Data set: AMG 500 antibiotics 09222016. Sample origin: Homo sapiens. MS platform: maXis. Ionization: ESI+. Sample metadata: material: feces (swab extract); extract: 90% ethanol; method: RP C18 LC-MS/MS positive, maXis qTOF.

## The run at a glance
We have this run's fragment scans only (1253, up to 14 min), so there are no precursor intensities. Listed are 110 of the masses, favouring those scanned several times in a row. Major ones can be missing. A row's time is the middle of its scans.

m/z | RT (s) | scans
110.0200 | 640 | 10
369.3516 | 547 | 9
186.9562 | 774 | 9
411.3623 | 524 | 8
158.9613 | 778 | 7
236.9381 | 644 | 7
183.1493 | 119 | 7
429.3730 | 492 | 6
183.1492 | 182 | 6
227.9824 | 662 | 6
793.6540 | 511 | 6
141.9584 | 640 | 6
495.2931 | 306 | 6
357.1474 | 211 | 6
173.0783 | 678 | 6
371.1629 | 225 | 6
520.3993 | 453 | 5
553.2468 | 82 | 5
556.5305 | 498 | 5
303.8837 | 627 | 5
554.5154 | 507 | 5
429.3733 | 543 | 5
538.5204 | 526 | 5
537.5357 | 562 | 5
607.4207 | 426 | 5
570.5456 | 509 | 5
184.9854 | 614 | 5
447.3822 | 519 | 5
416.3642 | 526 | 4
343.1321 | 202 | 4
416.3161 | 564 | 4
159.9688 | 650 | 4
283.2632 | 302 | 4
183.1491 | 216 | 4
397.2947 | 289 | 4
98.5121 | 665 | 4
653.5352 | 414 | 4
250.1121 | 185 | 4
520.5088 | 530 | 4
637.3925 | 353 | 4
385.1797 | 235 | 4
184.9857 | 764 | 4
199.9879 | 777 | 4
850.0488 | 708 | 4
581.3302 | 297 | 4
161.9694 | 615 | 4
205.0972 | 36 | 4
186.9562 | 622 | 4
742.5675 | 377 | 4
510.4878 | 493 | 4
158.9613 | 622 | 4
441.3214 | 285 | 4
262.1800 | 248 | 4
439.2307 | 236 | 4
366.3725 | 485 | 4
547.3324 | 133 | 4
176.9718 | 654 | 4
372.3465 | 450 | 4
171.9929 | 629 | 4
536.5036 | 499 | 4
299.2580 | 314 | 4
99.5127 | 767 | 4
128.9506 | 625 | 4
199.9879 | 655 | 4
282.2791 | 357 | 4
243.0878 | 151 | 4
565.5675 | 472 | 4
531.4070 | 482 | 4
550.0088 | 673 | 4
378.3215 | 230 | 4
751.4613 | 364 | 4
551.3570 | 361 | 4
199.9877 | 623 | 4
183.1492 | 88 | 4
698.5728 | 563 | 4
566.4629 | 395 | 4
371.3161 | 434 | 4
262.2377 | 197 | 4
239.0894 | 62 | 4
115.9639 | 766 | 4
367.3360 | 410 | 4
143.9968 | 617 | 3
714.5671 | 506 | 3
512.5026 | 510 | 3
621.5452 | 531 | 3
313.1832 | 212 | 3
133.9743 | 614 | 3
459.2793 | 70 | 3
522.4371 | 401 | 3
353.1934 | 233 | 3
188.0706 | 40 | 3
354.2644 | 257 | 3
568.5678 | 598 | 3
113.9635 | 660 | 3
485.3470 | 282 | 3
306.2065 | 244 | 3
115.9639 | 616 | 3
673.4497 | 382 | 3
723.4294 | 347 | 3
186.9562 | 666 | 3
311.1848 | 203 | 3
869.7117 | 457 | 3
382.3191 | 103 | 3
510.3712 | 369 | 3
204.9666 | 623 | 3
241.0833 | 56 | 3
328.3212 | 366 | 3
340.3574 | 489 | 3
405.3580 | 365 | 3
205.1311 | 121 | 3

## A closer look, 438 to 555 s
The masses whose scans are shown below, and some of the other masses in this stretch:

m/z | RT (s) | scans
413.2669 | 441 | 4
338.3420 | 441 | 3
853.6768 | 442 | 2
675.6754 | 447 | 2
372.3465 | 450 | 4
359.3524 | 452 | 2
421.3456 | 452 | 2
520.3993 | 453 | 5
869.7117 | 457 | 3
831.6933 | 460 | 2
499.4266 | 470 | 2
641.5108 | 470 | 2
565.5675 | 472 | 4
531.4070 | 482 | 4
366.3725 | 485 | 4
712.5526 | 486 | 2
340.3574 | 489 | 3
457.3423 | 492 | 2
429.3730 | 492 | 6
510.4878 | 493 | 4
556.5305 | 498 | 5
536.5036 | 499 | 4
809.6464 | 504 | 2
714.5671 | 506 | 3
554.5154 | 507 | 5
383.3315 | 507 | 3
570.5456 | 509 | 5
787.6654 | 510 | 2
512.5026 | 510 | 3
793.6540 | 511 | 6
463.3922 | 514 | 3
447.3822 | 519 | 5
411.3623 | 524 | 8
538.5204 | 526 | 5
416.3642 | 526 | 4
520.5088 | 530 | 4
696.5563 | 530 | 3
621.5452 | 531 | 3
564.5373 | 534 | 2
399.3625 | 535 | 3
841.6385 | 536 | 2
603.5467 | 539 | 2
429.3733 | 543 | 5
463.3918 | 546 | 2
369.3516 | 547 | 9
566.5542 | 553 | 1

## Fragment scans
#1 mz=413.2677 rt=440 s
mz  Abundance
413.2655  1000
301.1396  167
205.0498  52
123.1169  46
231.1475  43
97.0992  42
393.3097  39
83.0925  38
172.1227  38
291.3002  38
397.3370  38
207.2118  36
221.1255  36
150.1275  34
Ion formula C24H38NaO4+; adduct and structure open. This scan alone may not settle the call.

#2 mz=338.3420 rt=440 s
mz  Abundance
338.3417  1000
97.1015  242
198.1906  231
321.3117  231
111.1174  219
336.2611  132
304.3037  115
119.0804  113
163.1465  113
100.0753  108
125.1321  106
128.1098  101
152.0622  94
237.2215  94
Likely formula C22H43NO ([M+H]+, ion C22H44NO+).

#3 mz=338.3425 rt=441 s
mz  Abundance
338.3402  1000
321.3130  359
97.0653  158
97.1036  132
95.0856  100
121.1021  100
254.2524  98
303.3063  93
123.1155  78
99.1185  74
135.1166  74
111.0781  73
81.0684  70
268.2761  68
Ion formula C22H44NO+; adduct and structure open.

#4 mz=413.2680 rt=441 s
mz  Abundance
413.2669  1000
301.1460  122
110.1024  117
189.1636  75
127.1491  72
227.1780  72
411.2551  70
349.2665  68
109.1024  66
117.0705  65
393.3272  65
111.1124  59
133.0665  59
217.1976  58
Ion formula C24H38NaO4+; adduct and structure open. This scan alone may not settle the call.

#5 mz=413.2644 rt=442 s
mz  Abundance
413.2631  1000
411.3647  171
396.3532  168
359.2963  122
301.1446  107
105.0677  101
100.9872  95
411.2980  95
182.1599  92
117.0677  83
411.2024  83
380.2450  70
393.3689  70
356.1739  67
Best ion formula, uncertain: C24H38NaO4+. This scan alone may not settle the call.

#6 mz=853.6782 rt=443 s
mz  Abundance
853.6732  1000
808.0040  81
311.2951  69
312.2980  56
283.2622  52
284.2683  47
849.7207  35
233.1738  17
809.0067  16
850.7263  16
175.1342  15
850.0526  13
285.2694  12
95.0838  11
Best ion formula, uncertain: C48H94NaO10+. This ion alone may not settle the call.

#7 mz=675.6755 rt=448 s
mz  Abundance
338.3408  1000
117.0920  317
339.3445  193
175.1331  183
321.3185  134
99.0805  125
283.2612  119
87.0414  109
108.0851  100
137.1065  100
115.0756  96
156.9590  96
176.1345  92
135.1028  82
Best ion formula, uncertain: C44H87N2O2+.
Peaks:
99.0805 C6H11O+
115.0756 C6H11O2+
137.1065 C8H13N2+
283.2612 C18H35O2+
338.3408 C22H44NO+

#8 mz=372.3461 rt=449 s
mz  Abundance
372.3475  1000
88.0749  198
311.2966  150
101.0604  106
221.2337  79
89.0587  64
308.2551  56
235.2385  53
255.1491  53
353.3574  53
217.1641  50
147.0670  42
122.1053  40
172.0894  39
Best ion formula, uncertain: C22H46NO3+.

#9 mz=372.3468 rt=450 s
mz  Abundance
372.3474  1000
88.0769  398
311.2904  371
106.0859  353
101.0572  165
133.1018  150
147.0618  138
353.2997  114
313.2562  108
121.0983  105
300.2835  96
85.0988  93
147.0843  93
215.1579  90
Best ion formula, uncertain: C22H46NO3+.

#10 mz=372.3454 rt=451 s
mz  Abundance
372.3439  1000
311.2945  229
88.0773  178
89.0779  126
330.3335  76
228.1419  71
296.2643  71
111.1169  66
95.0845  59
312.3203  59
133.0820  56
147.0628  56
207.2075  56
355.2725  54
Best ion formula, uncertain: C22H46NO3+. This scan alone may not settle the call.

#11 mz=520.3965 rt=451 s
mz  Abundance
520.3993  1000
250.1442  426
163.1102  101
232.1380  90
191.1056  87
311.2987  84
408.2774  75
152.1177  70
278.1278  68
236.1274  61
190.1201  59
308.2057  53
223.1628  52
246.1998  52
Best ion formula, uncertain: C31H54NO5+. This scan alone may not settle the call.

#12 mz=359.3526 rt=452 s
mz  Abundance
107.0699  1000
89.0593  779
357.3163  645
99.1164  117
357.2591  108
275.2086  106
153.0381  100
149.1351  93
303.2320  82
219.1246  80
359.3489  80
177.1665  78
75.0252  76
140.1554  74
Likely formula C22H46O3 ([M+H]+, ion C22H47O3+). This scan alone may not settle the call.
Ranked candidates for C22H46O3 [M+H]+:
2-(2-octadecoxyethoxy)ethanol, CCCCCCCCCCCCCCCCCCOCCOCCO: 0.41
2-[2-(16-methylheptadecoxy)ethoxy]ethanol, CC(C)CCCCCCCCCCCCCCCOCCOCCO: 0.03
2-methoxy-3-octadecoxypropan-1-ol, CCCCCCCCCCCCCCCCCCOCC(CO)OC: 0.03
none of these: 0.53
Peaks:
99.1164 C7H15+
107.0699 C4H11O3+
359.3489 C22H47O3+ (precursor)

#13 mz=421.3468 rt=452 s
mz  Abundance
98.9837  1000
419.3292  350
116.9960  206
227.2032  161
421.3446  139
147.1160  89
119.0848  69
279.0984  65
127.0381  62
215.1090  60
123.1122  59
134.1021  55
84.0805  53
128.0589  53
By mass alone: 147.1160 C11H15+, 119.0848 C9H11+, 84.0805 C5H10N+.

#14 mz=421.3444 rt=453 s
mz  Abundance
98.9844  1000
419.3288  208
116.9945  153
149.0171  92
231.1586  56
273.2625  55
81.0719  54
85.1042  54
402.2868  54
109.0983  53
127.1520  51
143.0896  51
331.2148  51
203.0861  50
Best ion formula, uncertain: C23H50O4P+. Likely class: Organic phosphoric acids and derivatives.
Ranked candidates for C23H49O4P [M+H]+:
tricosyl dihydrogen phosphate, CCCCCCCCCCCCCCCCCCCCCCCOP(=O)(O)O: 0.15
bis(2-ethylhexyl) 2-methylhexyl phosphate, CCCCC(C)COP(=O)(OCC(CC)CCCC)OCC(CC)CCCC: 0.03
none of these: 0.82
Peaks:
98.9844 H4O4P+

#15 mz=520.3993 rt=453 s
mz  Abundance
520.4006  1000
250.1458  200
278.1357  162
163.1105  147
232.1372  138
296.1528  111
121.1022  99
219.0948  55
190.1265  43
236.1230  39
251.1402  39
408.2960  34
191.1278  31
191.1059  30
Best ion formula, uncertain: C31H54NO5+. This scan alone may not settle the call.

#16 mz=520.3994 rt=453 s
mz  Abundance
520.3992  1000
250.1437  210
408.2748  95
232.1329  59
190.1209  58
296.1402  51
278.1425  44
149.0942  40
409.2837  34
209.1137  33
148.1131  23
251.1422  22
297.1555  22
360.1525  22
Best ion formula, uncertain: C31H54NO5+. This scan alone may not settle the call.
Peaks:
232.1329 C14H18NO2+
250.1437 C14H20NO3+
251.1422 C18H19O+
297.1555 C15H23NO5+•
408.2748 C23H38NO5+
520.3992 C31H54NO5+ (precursor)

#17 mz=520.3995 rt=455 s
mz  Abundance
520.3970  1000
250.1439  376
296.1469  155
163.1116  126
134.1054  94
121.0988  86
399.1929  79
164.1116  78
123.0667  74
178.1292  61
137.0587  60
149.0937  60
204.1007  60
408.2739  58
Best ion formula, uncertain: C31H54NO5+. This scan alone may not settle the call.
Peaks:
123.0667 C7H9NO+•
137.0587 C8H9O2+
163.1116 C11H15O+
204.1007 C12H14NO2+
250.1439 C14H20NO3+
296.1469 C15H22NO5+
408.2739 C23H38NO5+
520.3970 C31H54NO5+ (precursor)

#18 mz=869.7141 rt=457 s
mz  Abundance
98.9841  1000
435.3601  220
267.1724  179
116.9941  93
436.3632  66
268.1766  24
Best ion formula, uncertain: C48H103O8P2+. This ion alone may not settle the call.
Peaks:
98.9841 H4O4P+

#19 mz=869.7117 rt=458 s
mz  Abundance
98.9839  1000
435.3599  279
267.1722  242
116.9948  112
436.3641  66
Tentatively Tris(2-ethylhexyl)phosphate, CCCCC(CC)COP(=O)(OCC(CC)CCCC)OCC(CC)CCCC or a related isomer (C24H51O4P, [2M+H]+). This ion alone may not settle the call.
Peaks:
98.9839 H4O4P+

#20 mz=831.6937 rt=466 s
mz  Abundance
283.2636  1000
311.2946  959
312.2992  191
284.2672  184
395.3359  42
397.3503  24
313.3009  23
Best ion formula, uncertain: C48H95O10+. This ion alone may not settle the call.
Peaks:
283.2636 C18H35O2+
311.2946 C20H39O2+

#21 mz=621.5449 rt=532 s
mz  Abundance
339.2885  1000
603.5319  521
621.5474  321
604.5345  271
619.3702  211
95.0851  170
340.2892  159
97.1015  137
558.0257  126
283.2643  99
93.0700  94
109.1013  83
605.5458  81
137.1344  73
Likely formula C39H72O5 ([M+H]+, ion C39H73O5+). Likely class: Glycerolipids.
Peaks:
93.0700 C7H9+
95.0851 C7H11+
97.1015 C7H13+
109.1013 C8H13+
339.2885 C21H39O3+
603.5319 C39H71O4+ (loss of H2O)
621.5474 C39H73O5+ (precursor)

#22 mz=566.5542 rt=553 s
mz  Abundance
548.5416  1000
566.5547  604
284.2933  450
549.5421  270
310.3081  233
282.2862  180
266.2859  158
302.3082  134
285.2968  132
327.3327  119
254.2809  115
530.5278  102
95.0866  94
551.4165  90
Precursor loses H2O to 548.5416.

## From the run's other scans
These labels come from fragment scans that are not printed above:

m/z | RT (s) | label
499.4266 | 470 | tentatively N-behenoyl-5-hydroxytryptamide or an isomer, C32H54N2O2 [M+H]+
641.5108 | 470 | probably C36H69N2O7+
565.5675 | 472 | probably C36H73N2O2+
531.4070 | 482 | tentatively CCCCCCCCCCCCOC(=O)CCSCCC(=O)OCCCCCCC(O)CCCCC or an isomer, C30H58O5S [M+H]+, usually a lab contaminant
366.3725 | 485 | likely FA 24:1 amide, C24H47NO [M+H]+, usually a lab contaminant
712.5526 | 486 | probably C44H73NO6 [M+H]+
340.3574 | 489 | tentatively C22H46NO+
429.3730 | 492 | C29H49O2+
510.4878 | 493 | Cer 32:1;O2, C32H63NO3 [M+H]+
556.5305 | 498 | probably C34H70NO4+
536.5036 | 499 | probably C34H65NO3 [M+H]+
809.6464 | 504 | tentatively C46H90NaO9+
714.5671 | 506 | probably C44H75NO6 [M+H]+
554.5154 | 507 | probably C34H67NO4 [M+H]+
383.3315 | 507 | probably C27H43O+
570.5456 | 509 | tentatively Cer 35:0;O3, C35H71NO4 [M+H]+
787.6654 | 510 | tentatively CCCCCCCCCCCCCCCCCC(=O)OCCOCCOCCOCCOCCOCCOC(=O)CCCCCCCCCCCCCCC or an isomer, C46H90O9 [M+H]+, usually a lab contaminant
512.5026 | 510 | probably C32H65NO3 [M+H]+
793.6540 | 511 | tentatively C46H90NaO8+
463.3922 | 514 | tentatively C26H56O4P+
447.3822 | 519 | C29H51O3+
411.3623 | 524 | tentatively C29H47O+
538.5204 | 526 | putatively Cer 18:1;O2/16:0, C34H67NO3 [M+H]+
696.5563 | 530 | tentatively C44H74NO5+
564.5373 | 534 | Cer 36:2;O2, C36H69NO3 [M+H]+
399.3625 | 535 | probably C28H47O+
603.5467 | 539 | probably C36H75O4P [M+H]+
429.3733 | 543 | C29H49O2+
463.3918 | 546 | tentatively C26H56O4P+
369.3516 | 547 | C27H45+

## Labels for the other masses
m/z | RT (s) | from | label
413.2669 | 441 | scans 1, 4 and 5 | probably C24H38NaO4+
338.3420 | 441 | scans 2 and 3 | probably C22H43NO [M+H]+
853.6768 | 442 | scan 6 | tentatively C48H94NaO10+
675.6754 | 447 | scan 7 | tentatively C44H87N2O2+
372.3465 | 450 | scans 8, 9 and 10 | tentatively C22H46NO3+
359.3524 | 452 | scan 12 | probably C22H46O3 [M+H]+
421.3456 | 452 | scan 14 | tentatively C23H50O4P+
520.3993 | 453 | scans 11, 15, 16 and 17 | tentatively C31H54NO5+
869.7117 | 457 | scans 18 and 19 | tentatively Tris(2-ethylhexyl)phosphate or an isomer, C24H51O4P [2M+H]+, usually a lab contaminant
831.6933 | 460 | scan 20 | tentatively C48H95O10+
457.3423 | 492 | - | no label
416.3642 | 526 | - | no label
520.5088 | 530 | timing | probably [M+H-H2O]+ of the molecule that gives 538.5204 (putatively Cer 18:1;O2/16:0)
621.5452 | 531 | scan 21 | probably C39H72O5 [M+H]+
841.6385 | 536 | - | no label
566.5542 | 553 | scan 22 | no label

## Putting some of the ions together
- At 526 s, 2 masses probably come from one molecule, putatively Cer 18:1;O2/16:0 (C34H67NO3): 538.5204 [M+H]+ and 520.5088 [M+H-H2O]+.